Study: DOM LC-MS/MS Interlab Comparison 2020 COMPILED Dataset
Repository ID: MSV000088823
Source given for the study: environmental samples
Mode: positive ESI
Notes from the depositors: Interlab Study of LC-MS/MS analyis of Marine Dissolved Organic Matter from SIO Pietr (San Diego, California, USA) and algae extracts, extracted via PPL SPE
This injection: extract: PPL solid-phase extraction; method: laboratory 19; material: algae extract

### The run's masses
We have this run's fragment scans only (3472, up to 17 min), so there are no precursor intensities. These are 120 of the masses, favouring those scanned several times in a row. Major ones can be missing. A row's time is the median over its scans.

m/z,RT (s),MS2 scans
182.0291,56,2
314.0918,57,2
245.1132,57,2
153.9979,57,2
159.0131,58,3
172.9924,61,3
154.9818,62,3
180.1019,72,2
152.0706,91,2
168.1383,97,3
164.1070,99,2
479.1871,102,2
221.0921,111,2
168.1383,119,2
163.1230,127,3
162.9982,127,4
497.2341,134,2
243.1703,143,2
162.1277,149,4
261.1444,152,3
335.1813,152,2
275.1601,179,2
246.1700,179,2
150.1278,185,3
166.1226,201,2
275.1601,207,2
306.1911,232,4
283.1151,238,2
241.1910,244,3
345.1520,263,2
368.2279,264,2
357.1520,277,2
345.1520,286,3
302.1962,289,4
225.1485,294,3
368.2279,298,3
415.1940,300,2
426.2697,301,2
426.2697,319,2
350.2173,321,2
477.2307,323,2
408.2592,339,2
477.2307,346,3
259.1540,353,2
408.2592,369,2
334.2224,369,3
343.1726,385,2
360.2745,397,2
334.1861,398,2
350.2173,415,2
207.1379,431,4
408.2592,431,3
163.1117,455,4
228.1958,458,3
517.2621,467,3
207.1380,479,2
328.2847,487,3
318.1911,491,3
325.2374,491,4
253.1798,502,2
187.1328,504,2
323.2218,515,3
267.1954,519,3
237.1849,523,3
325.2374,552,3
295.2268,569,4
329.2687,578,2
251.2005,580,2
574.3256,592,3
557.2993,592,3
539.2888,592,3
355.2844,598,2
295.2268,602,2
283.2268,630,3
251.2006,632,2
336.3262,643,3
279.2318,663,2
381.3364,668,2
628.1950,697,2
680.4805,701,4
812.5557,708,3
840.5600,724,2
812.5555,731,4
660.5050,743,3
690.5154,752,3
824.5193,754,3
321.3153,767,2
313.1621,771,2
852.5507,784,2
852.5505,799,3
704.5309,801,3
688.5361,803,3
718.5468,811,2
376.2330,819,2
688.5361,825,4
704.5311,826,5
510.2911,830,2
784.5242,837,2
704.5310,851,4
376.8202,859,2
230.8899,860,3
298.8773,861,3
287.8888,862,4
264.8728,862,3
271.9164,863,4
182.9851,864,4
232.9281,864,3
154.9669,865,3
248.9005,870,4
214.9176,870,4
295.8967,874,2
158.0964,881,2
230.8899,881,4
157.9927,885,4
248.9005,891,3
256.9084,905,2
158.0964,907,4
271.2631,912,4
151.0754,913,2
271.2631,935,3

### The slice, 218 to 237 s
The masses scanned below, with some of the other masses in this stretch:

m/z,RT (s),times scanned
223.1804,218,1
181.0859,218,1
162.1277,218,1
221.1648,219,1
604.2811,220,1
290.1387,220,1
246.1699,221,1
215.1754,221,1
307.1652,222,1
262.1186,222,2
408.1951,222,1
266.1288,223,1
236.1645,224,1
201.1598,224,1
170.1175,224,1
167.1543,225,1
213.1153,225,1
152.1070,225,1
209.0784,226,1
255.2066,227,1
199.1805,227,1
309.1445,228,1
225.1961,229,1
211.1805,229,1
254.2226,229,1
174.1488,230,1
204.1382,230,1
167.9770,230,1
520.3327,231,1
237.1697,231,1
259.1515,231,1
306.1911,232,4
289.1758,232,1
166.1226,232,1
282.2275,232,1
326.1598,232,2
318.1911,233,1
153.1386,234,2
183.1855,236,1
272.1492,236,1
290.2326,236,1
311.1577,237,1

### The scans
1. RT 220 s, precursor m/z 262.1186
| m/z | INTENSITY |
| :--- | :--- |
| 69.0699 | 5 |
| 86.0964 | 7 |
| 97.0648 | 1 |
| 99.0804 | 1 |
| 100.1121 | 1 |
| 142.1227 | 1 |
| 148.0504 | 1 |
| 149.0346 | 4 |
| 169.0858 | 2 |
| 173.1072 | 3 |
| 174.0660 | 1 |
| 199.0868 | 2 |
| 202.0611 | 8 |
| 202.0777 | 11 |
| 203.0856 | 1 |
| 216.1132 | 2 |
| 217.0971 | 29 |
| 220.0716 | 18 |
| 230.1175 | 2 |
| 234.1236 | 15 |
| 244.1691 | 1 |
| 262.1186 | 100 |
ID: [M+H]+, C13H15N3O3, CC(C)C1(C)N=C(c2ncccc2C(=O)O)NC1=O, Imazapyr [level 2].
Peak formulas, by exact mass:
  69.0699 C5H9+ (C8H7N3O3 lost)
  86.0964 C5H12N+ (C8H4N2O3 lost)
  97.0648 C6H9O+ (C7H7N3O2 lost)
  148.0504 C7H6N3O+ (C6H10O2 lost)
  149.0346 C7H5N2O2+ (C6H11NO lost)
  173.1072 C11H13N2+ (C2H3NO3 lost)
  174.0660 C9H8N3O+ (C4H8O2 lost)
  199.0868 C12H11N2O+ (CH5NO2 lost)
  202.0611 C10H8N3O2+ (C3H8O lost)
  216.1132 C12H14N3O+ (CH2O2 lost)
  217.0971 C12H13N2O2+ (CH3NO lost)
  220.0716 C10H10N3O3+ (C3H6 lost)
  234.1236 C12H16N3O2+ (CO lost)
  262.1186 C13H16N3O3+ (precursor)

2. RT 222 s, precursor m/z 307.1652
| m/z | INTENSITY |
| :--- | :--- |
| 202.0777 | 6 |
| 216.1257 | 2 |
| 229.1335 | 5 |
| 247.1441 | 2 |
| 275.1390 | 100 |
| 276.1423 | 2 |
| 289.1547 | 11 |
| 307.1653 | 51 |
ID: Ion C16H23N2O4+, likely [M+H]+ of C16H22N2O4; structure open. (p = 0.76).
Peak formulas, by exact mass:
  229.1335 C14H17N2O+ (C2H6O3 lost)
  275.1390 C15H19N2O3+ (CH4O lost)
  289.1547 C16H21N2O3+ (H2O lost)
  307.1653 C16H23N2O4+ (precursor)

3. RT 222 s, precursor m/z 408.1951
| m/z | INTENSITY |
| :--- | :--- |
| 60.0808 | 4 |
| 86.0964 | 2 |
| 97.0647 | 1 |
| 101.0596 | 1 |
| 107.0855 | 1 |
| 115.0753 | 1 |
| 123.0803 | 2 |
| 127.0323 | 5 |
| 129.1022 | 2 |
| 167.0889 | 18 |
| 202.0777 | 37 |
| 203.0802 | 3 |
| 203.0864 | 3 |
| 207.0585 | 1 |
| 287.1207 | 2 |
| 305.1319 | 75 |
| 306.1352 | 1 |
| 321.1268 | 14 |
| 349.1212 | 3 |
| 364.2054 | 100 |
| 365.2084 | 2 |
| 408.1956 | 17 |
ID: Best ion formula, uncertain: C20H30N3O4S+. (p = 0.85).
Peak formulas, by exact mass:
  127.0323 C5H7N2S+
  167.0889 C10H15S+
  305.1319 C16H21N2O2S+ (C4H9NO2 lost)
  321.1268 C16H21N2O3S+ (C4H9NO lost)
  364.2054 C19H30N3O2S+ (CO2 lost)
  408.1956 C20H30N3O4S+ (precursor)

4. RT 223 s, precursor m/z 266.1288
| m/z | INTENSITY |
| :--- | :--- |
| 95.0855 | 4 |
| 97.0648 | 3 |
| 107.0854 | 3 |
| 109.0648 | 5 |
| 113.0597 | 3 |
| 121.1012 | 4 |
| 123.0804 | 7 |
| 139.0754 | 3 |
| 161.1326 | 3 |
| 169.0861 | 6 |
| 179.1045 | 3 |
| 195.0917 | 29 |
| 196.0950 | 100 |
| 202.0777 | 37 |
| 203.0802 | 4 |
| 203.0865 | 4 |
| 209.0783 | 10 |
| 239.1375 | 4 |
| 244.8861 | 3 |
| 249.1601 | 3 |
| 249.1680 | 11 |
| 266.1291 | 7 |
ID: By mass alone: 109.0648 C7H9O+.

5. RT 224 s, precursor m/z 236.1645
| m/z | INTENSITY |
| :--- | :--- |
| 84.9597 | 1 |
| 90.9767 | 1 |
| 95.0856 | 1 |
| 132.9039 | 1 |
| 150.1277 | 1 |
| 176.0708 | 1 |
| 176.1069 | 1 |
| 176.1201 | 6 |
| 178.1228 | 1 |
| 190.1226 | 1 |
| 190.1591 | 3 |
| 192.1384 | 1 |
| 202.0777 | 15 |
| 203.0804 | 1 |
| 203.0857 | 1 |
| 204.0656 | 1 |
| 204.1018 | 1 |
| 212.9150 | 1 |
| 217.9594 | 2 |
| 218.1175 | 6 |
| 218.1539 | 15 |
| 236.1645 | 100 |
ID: Ion C14H22NO2+, likely [M+H]+ of C14H21NO2; structure open. (p = 0.83).
Peak formulas, by exact mass:
  150.1277 C10H16N+ (C4H6O2 lost)
  176.1069 C11H14NO+ (C3H8O lost)
  176.1201 C12H16O+•
  190.1226 C12H16NO+ (C2H6O lost)
  190.1591 C13H20N+ (CH2O2 lost)
  192.1384 C12H18NO+ (C2H4O lost)
  218.1539 C14H20NO+ (H2O lost)
  236.1645 C14H22NO2+ (precursor)

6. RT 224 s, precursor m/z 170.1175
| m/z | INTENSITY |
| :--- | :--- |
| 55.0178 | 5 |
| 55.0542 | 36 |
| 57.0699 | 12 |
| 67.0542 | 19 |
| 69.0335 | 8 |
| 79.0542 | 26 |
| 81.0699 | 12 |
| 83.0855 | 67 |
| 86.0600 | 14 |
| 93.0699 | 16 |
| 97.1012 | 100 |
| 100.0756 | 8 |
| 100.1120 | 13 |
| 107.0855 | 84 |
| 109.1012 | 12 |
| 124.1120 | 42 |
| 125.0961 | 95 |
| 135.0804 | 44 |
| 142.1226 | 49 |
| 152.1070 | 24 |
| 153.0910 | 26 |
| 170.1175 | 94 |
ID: The ion is C9H16NO2+. (p = 1.00).
Peak formulas, by exact mass:
  55.0178 C3H3O+ (C6H13NO lost)
  55.0542 C4H7+ (C5H9NO2 lost)
  57.0699 C4H9+ (C5H7NO2 lost)
  67.0542 C5H7+ (C4H9NO2 lost)
  69.0335 C4H5O+ (C5H11NO lost)
  79.0542 C6H7+ (C3H9NO2 lost)
  81.0699 C6H9+ (C3H7NO2 lost)
  83.0855 C6H11+ (C3H5NO2 lost)
  86.0600 C4H8NO+ (C5H8O lost)
  93.0699 C7H9+ (C2H7NO2 lost)
  97.1012 C7H13+ (C2H3NO2 lost)
  100.0756 C5H10NO+ (C4H6O lost)
  100.1120 C6H14N+ (C3H2O2 lost)
  107.0855 C8H11+ (CH5NO2 lost)
  109.1012 C8H13+ (CH3NO2 lost)
  124.1120 C8H14N+ (CH2O2 lost)
  135.0804 C9H11O+ (H2O + NH3 lost)
  142.1226 C8H16NO+ (CO lost)
  152.1070 C9H14NO+ (H2O lost)
  153.0910 C9H13O2+ (NH3 lost)
  170.1175 C9H16NO2+ (precursor)

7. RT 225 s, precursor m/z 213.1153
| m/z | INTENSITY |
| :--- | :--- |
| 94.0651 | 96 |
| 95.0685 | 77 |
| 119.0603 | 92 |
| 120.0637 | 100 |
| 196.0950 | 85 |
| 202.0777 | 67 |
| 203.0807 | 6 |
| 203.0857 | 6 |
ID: By mass alone: 119.0603 C7H7N2+, 94.0651 C6H8N+.

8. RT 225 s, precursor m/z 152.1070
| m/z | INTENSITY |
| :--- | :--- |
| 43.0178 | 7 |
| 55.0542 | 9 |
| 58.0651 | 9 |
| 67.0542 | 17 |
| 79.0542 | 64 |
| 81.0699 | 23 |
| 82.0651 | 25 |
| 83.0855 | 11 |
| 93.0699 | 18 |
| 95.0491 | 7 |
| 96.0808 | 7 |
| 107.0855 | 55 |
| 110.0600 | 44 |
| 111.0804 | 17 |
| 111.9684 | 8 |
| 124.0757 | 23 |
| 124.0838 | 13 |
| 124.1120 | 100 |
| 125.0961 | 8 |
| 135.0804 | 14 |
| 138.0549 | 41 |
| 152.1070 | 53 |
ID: The ion is C9H14NO+. (p = 0.99).
Peak formulas, by exact mass:
  43.0178 C2H3O+ (C7H11N lost)
  55.0542 C4H7+ (C5H7NO lost)
  58.0651 C3H8N+ (C6H6O lost)
  67.0542 C5H7+ (C4H7NO lost)
  79.0542 C6H7+ (C3H7NO lost)
  81.0699 C6H9+ (C3H5NO lost)
  82.0651 C5H8N+ (C4H6O lost)
  83.0855 C6H11+ (C3H3NO lost)
  93.0699 C7H9+ (C2H5NO lost)
  95.0491 C6H7O+ (C3H7N lost)
  96.0808 C6H10N+ (C3H4O lost)
  107.0855 C8H11+ (CH3NO lost)
  110.0600 C6H8NO+ (C3H6 lost)
  111.0804 C7H11O+ (C2H3N lost)
  124.0757 C7H10NO+ (C2H4 lost)
  124.1120 C8H14N+ (CO lost)
  135.0804 C9H11O+ (NH3 lost)
  152.1070 C9H14NO+ (precursor)

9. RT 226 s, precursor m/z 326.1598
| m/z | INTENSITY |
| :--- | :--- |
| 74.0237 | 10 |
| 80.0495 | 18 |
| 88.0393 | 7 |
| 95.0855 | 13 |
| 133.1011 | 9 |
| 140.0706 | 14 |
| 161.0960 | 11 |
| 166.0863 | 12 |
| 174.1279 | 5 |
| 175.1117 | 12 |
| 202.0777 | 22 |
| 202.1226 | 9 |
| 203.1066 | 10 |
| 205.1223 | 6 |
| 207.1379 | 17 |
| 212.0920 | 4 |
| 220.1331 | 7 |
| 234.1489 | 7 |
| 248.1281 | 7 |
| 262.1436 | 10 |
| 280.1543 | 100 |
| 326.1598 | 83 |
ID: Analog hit: 3-Pyrrolidineacetic acid, 2-carboxy-4-[(1Z,3E,5R)-5-carboxy-1-methyl-1,3-hexadien-1-yl]-, (2S,3S,4S)- | CC(=CC=CC(C)C(=O)O)C1CNC(C(=O)O)C1CC(=O)O | [M+H]+ | delta +14.0157 | +CH2. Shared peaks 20, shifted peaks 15. Likely C16H23NO6, observed as [M+H]+. Likely change: one more CH2 (methylated form or homolog). Treat the relationship as a lead only.
Peak formulas, by exact mass:
  80.0495 C5H6N+
  88.0393 C3H6NO2+
  95.0855 C7H11+
  133.1011 C10H13+ (C6H11NO6 lost)
  140.0706 C7H10NO2+ (C9H14O4 lost)
  161.0960 C11H13O+ (C5H11NO5 lost)
  166.0863 C9H12NO2+ (C7H12O4 lost)
  174.1279 C12H16N+ (C4H8O6 lost)
  175.1117 C12H15O+ (C4H9NO5 lost)
  202.1226 C13H16NO+ (C3H8O5 lost)
  203.1066 C13H15O2+ (C3H9NO4 lost)
  205.1223 C13H17O2+ (C3H7NO4 lost)
  207.1379 C13H19O2+ (C3H5NO4 lost)
  212.0920 C10H14NO4+ (C6H10O2 lost)
  220.1331 C13H18NO2+ (C3H6O4 lost)
  234.1489 C14H20NO2+ (C2H4O4 lost)
  248.1281 C14H18NO3+ (C2H6O3 lost)
  262.1436 C15H20NO3+ (CH2O2 + H2O lost)
  280.1543 C15H22NO4+ (CH2O2 lost)
  326.1598 C16H24NO6+ (precursor)

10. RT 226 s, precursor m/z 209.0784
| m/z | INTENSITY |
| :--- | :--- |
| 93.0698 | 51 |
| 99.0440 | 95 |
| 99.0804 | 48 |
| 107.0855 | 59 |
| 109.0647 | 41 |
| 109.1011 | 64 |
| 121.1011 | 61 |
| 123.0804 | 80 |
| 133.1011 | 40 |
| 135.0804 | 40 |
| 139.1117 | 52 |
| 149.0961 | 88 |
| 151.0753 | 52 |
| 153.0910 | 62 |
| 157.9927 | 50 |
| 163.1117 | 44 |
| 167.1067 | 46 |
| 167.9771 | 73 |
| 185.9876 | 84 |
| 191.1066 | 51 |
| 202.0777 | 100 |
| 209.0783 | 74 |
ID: Best ion formula, uncertain: C9H14NaO4+. A better scan would help confirm this. (p = 0.74).
Peak formulas, by exact mass:
  93.0698 C7H9+ (C2H5NaO4 lost)
  99.0440 C5H7O2+ (C4H7NaO2 lost)
  99.0804 C6H11O+ (C3H3NaO3 lost)
  107.0855 C8H11+ (CH3NaO4 lost)
  109.0647 C7H9O+ (C2H5NaO3 lost)
  135.0804 C9H11O+
  151.0753 C9H11O2+
  209.0783 C9H14NaO4+ (precursor)

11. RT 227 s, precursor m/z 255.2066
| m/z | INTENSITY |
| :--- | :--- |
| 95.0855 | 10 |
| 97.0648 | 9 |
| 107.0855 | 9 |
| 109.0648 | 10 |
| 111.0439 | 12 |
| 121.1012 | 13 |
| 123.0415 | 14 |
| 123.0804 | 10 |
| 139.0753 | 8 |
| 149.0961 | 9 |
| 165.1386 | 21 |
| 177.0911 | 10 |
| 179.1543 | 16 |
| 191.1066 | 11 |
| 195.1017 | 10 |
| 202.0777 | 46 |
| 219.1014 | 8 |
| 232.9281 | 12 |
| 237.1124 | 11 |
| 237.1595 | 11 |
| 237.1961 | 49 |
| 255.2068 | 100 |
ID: The ion is C14H27N2O2+. A better scan would help confirm this. (p = 0.97).
Peak formulas, by exact mass:
  95.0855 C7H11+ (C7H16N2O2 lost)
  97.0648 C6H9O+ (C8H18N2O lost)
  107.0855 C8H11+ (C6H16N2O2 lost)
  109.0648 C7H9O+ (C7H18N2O lost)
  111.0439 C6H7O2+ (C8H20N2 lost)
  139.0753 C8H11O2+ (C6H16N2 lost)
  165.1386 C10H17N2+ (C4H10O2 lost)
  179.1543 C11H19N2+ (C3H8O2 lost)
  237.1961 C14H25N2O+ (H2O lost)
  255.2068 C14H27N2O2+ (precursor)

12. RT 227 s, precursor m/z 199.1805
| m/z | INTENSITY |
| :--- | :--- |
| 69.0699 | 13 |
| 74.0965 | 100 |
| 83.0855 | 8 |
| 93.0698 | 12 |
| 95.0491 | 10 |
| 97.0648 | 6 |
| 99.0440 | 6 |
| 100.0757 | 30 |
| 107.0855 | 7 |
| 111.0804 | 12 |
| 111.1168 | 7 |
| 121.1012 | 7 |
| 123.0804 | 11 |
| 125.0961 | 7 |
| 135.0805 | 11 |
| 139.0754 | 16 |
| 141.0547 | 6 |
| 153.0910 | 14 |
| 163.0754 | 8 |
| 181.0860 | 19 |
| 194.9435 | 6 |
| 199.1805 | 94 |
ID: Ion C11H23N2O+, likely [M+H]+ of C11H22N2O; structure open. (p = 0.87).
Candidates for C11H22N2O [M+H]+, with the chance of each:
  3-cyclohexyl-1,1-diethylurea, CCN(CC)C(=O)NC1CCCCC1, p=30%
  3-(cyclopentylmethyl)-1,1-diethylurea, CCN(CC)C(=O)NCC1CCCC1, p=6%
  none of these, p=64%
Peak formulas, by exact mass:
  69.0699 C5H9+ (C6H14N2O lost)
  74.0965 C4H12N+ (C7H11NO lost)
  83.0855 C6H11+ (C5H12N2O lost)
  93.0698 C7H9+
  95.0491 C6H7O+
  97.0648 C6H9O+ (C5H14N2 lost)
  100.0757 C5H10NO+ (C6H13N lost)
  107.0855 C8H11+
  111.0804 C7H11O+ (C4H12N2 lost)
  111.1168 C8H15+ (C3H8N2O lost)
  199.1805 C11H23N2O+ (precursor)

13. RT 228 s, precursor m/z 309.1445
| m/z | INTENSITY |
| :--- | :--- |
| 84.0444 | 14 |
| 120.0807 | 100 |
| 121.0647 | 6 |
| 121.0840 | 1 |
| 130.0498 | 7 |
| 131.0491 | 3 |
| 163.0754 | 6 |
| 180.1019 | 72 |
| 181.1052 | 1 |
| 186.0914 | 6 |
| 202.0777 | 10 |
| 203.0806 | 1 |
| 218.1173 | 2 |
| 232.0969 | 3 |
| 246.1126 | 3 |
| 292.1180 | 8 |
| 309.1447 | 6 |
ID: Ion C15H21N2O5+, likely [M+H]+ of C15H20N2O5; structure open. (p = 1.00). Likely class: Carboxylic acids and derivatives.
Candidates for C15H20N2O5 [M+H]+, with the chance of each:
  COC(=O)C(Cc1ccccc1)NC(=O)CCC(N)C(=O)O (in silico), p=23%
  none of these, p=77%
Peak formulas, by exact mass:
  84.0444 C4H6NO+
  120.0807 C8H10N+ (C7H11NO5 lost)
  121.0647 C8H9O+ (C7H12N2O4 lost)
  130.0498 C5H8NO3+ (C10H13NO2 lost)
  163.0754 C10H11O2+ (C5H10N2O3 lost)
  180.1019 C10H14NO2+ (C5H7NO3 lost)
  186.0914 C12H12NO+ (C3H9NO4 lost)
  292.1180 C15H18NO5+ (NH3 lost)
  309.1447 C15H21N2O5+ (precursor)

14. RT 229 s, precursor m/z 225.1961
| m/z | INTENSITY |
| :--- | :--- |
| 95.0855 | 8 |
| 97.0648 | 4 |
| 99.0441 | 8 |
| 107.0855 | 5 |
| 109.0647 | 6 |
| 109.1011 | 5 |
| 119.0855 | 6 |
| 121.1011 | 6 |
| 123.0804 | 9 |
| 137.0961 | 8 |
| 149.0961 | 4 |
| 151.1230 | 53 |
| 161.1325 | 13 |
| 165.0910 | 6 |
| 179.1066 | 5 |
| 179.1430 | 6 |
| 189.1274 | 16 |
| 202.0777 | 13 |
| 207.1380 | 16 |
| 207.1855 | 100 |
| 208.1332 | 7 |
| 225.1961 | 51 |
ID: Ion C13H25N2O+, likely [M+H]+ of C13H24N2O; structure open. (p = 0.82).
Peak formulas, by exact mass:
  95.0855 C7H11+ (C6H14N2O lost)
  97.0648 C6H9O+ (C7H16N2 lost)
  107.0855 C8H11+ (C5H14N2O lost)
  109.0647 C7H9O+ (C6H16N2 lost)
  109.1011 C8H13+ (C5H12N2O lost)
  119.0855 C9H11+
  151.1230 C9H15N2+ (C4H10O lost)
  161.1325 C12H17+
  179.1430 C12H19O+ (CH6N2 lost)
  207.1855 C13H23N2+ (H2O lost)
  225.1961 C13H25N2O+ (precursor)

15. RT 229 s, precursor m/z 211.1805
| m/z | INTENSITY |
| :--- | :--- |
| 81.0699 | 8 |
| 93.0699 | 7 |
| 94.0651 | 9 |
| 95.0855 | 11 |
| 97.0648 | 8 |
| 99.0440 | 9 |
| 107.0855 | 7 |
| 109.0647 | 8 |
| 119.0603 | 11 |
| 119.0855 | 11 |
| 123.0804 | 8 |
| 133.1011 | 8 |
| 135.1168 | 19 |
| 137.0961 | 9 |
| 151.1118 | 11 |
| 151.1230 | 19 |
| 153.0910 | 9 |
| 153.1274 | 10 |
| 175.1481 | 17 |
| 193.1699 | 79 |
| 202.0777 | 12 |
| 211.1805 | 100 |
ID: Best ion formula, uncertain: C12H23N2O+. (p = 0.79).
Peak formulas, by exact mass:
  81.0699 C6H9+ (C6H14N2O lost)
  93.0699 C7H9+ (C5H14N2O lost)
  94.0651 C6H8N+ (C6H15NO lost)
  95.0855 C7H11+ (C5H12N2O lost)
  97.0648 C6H9O+ (C6H14N2 lost)
  107.0855 C8H11+ (C4H12N2O lost)
  109.0647 C7H9O+ (C5H14N2 lost)
  119.0855 C9H11+
  133.1011 C10H13+
  135.1168 C10H15+ (C2H8N2O lost)
  151.1118 C10H15O+ (C2H8N2 lost)
  151.1230 C9H15N2+ (C3H8O lost)
  153.1274 C10H17O+ (C2H6N2 lost)
  193.1699 C12H21N2+ (H2O lost)
  211.1805 C12H23N2O+ (precursor)

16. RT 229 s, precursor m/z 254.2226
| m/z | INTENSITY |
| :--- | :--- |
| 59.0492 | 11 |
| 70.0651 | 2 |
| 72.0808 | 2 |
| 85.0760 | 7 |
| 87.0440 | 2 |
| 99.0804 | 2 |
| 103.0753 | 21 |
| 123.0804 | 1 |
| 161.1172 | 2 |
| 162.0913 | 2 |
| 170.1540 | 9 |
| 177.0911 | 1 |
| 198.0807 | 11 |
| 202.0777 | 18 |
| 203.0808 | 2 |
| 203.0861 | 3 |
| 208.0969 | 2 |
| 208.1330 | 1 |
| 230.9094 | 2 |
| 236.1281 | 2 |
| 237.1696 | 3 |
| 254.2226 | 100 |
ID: By mass alone: 170.1540 C10H20NO+, 99.0804 C6H11O+, 85.0760 C4H9N2+, 72.0808 C4H10N+, 70.0651 C4H8N+, 59.0492 C3H7O+.

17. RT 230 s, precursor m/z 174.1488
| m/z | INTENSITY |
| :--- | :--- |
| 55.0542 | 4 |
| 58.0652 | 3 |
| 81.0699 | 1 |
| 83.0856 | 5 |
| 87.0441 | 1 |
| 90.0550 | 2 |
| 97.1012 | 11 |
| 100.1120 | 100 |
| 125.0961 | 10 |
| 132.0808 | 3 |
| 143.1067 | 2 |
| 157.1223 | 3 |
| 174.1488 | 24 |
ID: Ion C9H20NO2+, likely [M+H]+ of C9H19NO2; structure open. (p = 0.98).
Peak formulas, by exact mass:
  55.0542 C4H7+ (C5H13NO2 lost)
  83.0856 C6H11+ (C3H9NO2 lost)
  97.1012 C7H13+ (C2H7NO2 lost)
  100.1120 C6H14N+ (C3H6O2 lost)
  174.1488 C9H20NO2+ (precursor)

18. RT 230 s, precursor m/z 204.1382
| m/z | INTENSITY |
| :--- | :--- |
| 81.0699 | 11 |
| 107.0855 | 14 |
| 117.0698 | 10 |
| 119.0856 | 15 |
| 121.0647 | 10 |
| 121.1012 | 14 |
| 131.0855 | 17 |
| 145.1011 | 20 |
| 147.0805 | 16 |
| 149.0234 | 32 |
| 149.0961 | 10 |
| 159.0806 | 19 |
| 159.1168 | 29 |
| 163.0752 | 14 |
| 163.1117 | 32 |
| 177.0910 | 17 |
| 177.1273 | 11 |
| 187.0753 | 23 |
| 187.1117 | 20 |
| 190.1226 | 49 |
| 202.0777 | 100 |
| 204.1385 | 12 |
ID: Best ion formula, uncertain: C13H18NO+. This ion alone may not settle the call. (p = 0.86).
Peak formulas, by exact mass:
  81.0699 C6H9+ (C7H9NO lost)
  107.0855 C8H11+ (C5H7NO lost)
  117.0698 C9H9+ (C4H9NO lost)
  119.0856 C9H11+ (C4H7NO lost)
  121.0647 C8H9O+ (C5H9N lost)
  131.0855 C10H11+ (C3H7NO lost)
  145.1011 C11H13+ (C2H5NO lost)
  147.0805 C10H11O+ (C3H7N lost)
  149.0961 C10H13O+ (C3H5N lost)
  159.0806 C11H11O+ (C2H7N lost)
  159.1168 C12H15+ (CH3NO lost)
  163.1117 C11H15O+ (C2H3N lost)
  177.1273 C12H17O+ (HCN lost)
  187.1117 C13H15O+ (NH3 lost)
  190.1226 C12H16NO+ (CH2 lost)
  204.1385 C13H18NO+ (precursor)

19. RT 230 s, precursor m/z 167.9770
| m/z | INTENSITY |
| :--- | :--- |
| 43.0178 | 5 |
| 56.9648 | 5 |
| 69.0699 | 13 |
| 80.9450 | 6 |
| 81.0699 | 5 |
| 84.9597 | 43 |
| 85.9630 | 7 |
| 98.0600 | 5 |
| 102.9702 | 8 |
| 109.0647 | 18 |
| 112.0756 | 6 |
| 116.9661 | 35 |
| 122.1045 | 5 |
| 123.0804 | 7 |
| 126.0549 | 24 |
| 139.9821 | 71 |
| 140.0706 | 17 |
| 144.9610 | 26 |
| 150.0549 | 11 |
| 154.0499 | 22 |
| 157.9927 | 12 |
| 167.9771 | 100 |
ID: Losses from the precursor: CO to 139.9821.

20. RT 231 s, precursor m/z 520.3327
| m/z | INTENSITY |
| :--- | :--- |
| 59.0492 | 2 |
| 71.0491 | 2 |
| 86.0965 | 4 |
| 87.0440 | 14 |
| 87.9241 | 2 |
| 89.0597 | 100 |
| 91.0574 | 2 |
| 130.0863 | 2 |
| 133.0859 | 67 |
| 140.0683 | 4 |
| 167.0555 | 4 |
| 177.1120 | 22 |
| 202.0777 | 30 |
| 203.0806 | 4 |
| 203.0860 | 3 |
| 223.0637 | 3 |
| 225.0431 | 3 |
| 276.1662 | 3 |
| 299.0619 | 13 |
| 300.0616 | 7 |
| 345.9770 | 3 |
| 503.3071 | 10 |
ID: undecaethylene glycol, OCCOCCOCCOCCOCCOCCOCCOCCOCCOCCOCCO; C22H46O12, [M+NH4]+. No standard was run. (p = 0.92). Likely class: Organooxygen compounds.
Candidates for C22H46O12 [M+NH4]+, with the chance of each:
  undecaethylene glycol, OCCOCCOCCOCCOCCOCCOCCOCCOCCOCCOCCO, p=92%
  none of these, p=8%
Peak formulas, by exact mass:
  87.0440 C4H7O2+
  89.0597 C4H9O2+
  133.0859 C6H13O3+
  177.1120 C8H17O4+
  503.3071 C22H47O12+ (NH3 lost)

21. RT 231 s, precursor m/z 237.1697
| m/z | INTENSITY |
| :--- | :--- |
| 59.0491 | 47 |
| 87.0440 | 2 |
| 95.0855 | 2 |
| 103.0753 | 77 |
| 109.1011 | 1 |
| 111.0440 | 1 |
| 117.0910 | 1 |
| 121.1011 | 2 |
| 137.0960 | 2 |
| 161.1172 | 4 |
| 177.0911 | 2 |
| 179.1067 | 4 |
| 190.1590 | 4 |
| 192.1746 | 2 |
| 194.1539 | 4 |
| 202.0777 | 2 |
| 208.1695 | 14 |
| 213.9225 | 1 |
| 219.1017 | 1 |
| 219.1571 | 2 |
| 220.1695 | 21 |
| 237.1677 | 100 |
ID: Formula candidates: C11H25O5+, score 0.82. Top candidate: [M+H]+ of C11H24O5. If C11H25O5+: assigned ions: 161.1172 C8H17O3+, 103.0753 C5H11O2+, 59.0491 C3H7O+.

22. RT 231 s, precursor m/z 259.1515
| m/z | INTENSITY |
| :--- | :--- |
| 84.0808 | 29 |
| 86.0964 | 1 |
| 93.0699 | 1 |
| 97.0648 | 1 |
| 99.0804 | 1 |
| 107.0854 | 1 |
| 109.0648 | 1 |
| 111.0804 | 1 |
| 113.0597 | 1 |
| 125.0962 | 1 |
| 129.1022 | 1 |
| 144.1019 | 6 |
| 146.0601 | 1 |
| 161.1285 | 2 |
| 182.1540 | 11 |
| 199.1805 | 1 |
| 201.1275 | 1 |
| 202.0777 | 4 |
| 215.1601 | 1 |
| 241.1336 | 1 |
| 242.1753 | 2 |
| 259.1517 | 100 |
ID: By mass alone: 84.0808 C5H10N+. Possible markers: 84.0808 (lysine or pipecolate immonium).

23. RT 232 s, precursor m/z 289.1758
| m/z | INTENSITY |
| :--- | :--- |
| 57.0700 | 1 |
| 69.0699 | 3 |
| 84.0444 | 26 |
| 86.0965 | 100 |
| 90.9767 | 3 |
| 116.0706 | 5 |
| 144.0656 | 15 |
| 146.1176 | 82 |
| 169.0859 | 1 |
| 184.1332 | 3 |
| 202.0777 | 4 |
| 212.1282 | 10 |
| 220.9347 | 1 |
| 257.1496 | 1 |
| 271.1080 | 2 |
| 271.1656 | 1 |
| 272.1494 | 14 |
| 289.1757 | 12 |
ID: Ion C13H25N2O5+, likely [M+H]+ of C13H24N2O5; structure open. (p = 1.00). Likely class: Carboxylic acids and derivatives.
Candidates for C13H24N2O5 [M+H]+, with the chance of each:
  COC(=O)C(N)CCC(=O)NC(CC(C)C)C(=O)OC (in silico), p=13%
  none of these, p=87%
Peak formulas, by exact mass:
  84.0444 C4H6NO+
  86.0965 C5H12N+
  116.0706 C5H10NO2+ (C8H15NO3 lost)
  144.0656 C6H10NO3+ (C7H15NO2 lost)
  146.1176 C7H16NO2+ (C6H9NO3 lost)
  212.1282 C11H18NO3+ (C2H7NO2 lost)
  272.1494 C13H22NO5+ (NH3 lost)
  289.1757 C13H25N2O5+ (precursor)

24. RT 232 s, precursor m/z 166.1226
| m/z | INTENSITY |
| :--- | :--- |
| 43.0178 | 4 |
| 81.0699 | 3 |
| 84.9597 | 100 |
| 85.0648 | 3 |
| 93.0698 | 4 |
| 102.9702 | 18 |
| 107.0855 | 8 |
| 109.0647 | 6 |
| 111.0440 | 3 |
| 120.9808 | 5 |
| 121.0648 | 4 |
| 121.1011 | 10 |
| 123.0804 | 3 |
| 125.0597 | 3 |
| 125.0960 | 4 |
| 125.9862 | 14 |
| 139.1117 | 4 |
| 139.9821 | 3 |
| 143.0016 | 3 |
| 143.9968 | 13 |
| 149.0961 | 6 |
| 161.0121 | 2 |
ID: The ion is C10H16NO+. Much of the strong signal is not assigned to this ion.

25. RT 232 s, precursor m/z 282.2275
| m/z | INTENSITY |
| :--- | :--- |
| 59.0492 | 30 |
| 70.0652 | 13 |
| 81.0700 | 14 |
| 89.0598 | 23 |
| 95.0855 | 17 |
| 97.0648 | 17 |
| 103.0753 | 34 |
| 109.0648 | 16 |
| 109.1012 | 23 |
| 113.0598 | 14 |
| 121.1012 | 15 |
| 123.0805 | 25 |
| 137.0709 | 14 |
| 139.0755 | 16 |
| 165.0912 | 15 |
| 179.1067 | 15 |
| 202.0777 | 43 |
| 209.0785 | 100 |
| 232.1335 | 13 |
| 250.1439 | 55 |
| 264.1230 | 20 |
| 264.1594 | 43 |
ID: By mass alone: 137.0709 C7H9N2O+, 81.0700 C6H9+, 70.0652 C4H8N+, 59.0492 C3H7O+.

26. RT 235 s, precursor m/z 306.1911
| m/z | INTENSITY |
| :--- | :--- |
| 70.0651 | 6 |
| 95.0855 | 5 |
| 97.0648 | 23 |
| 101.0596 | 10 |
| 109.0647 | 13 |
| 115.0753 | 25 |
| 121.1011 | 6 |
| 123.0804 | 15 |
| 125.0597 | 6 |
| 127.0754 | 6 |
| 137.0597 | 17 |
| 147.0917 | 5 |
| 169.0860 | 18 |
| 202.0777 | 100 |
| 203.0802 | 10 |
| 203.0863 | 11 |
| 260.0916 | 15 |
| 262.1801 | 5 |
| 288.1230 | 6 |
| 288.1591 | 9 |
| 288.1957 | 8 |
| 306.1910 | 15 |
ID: Best ion formula, uncertain: C14H28NO6+. The call may need more than this one scan.

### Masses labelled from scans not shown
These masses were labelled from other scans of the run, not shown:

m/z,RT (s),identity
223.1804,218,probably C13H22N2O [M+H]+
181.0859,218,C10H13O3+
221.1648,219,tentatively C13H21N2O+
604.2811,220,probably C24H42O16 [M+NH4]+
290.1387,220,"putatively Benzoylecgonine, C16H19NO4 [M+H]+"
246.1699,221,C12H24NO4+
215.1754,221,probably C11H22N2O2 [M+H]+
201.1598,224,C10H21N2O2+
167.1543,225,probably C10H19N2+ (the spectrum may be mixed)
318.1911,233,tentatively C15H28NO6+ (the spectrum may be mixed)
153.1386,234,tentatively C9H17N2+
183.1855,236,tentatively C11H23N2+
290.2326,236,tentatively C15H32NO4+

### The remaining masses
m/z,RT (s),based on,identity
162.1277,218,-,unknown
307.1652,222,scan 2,probably C16H22N2O4 [M+H]+
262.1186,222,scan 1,"putatively Imazapyr, C13H15N3O3 [M+H]+"
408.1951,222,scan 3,tentatively C20H30N3O4S+
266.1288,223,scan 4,unknown
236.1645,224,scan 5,probably C14H21NO2 [M+H]+
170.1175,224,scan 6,C9H16NO2+
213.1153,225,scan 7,unknown
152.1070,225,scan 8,C9H14NO+
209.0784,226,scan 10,tentatively C9H14NaO4+
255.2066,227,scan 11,probably C14H27N2O2+
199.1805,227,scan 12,probably C11H22N2O [M+H]+
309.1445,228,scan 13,probably C15H20N2O5 [M+H]+
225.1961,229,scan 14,probably C13H24N2O [M+H]+
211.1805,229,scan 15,tentatively C12H23N2O+
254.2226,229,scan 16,unknown
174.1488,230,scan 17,probably C9H19NO2 [M+H]+
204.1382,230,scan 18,tentatively C13H18NO+
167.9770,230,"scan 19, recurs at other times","unknown (perhaps background, or a peak's tail)"
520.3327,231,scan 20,"undecaethylene glycol, C22H46O12 [M+NH4]+, usually a lab contaminant"
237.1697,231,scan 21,unknown
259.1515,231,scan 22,unknown
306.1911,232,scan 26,tentatively C14H28NO6+
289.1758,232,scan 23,probably C13H24N2O5 [M+H]+
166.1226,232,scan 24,probably C10H16NO+ (the spectrum may be mixed)
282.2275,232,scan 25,unknown
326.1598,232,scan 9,probably C16H23NO6 [M+H]+
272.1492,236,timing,probably [M+H-NH3]+ of the molecule that gives 289.1758 (C13H24N2O5)
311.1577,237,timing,probably [M+Na]+ of the molecule that gives 289.1758 (C13H24N2O5)

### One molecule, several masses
- At 232 s, 3 masses probably come from one molecule, C13H24N2O5: 289.1758 [M+H]+, 311.1577 [M+Na]+ and 272.1492 [M+H-NH3]+.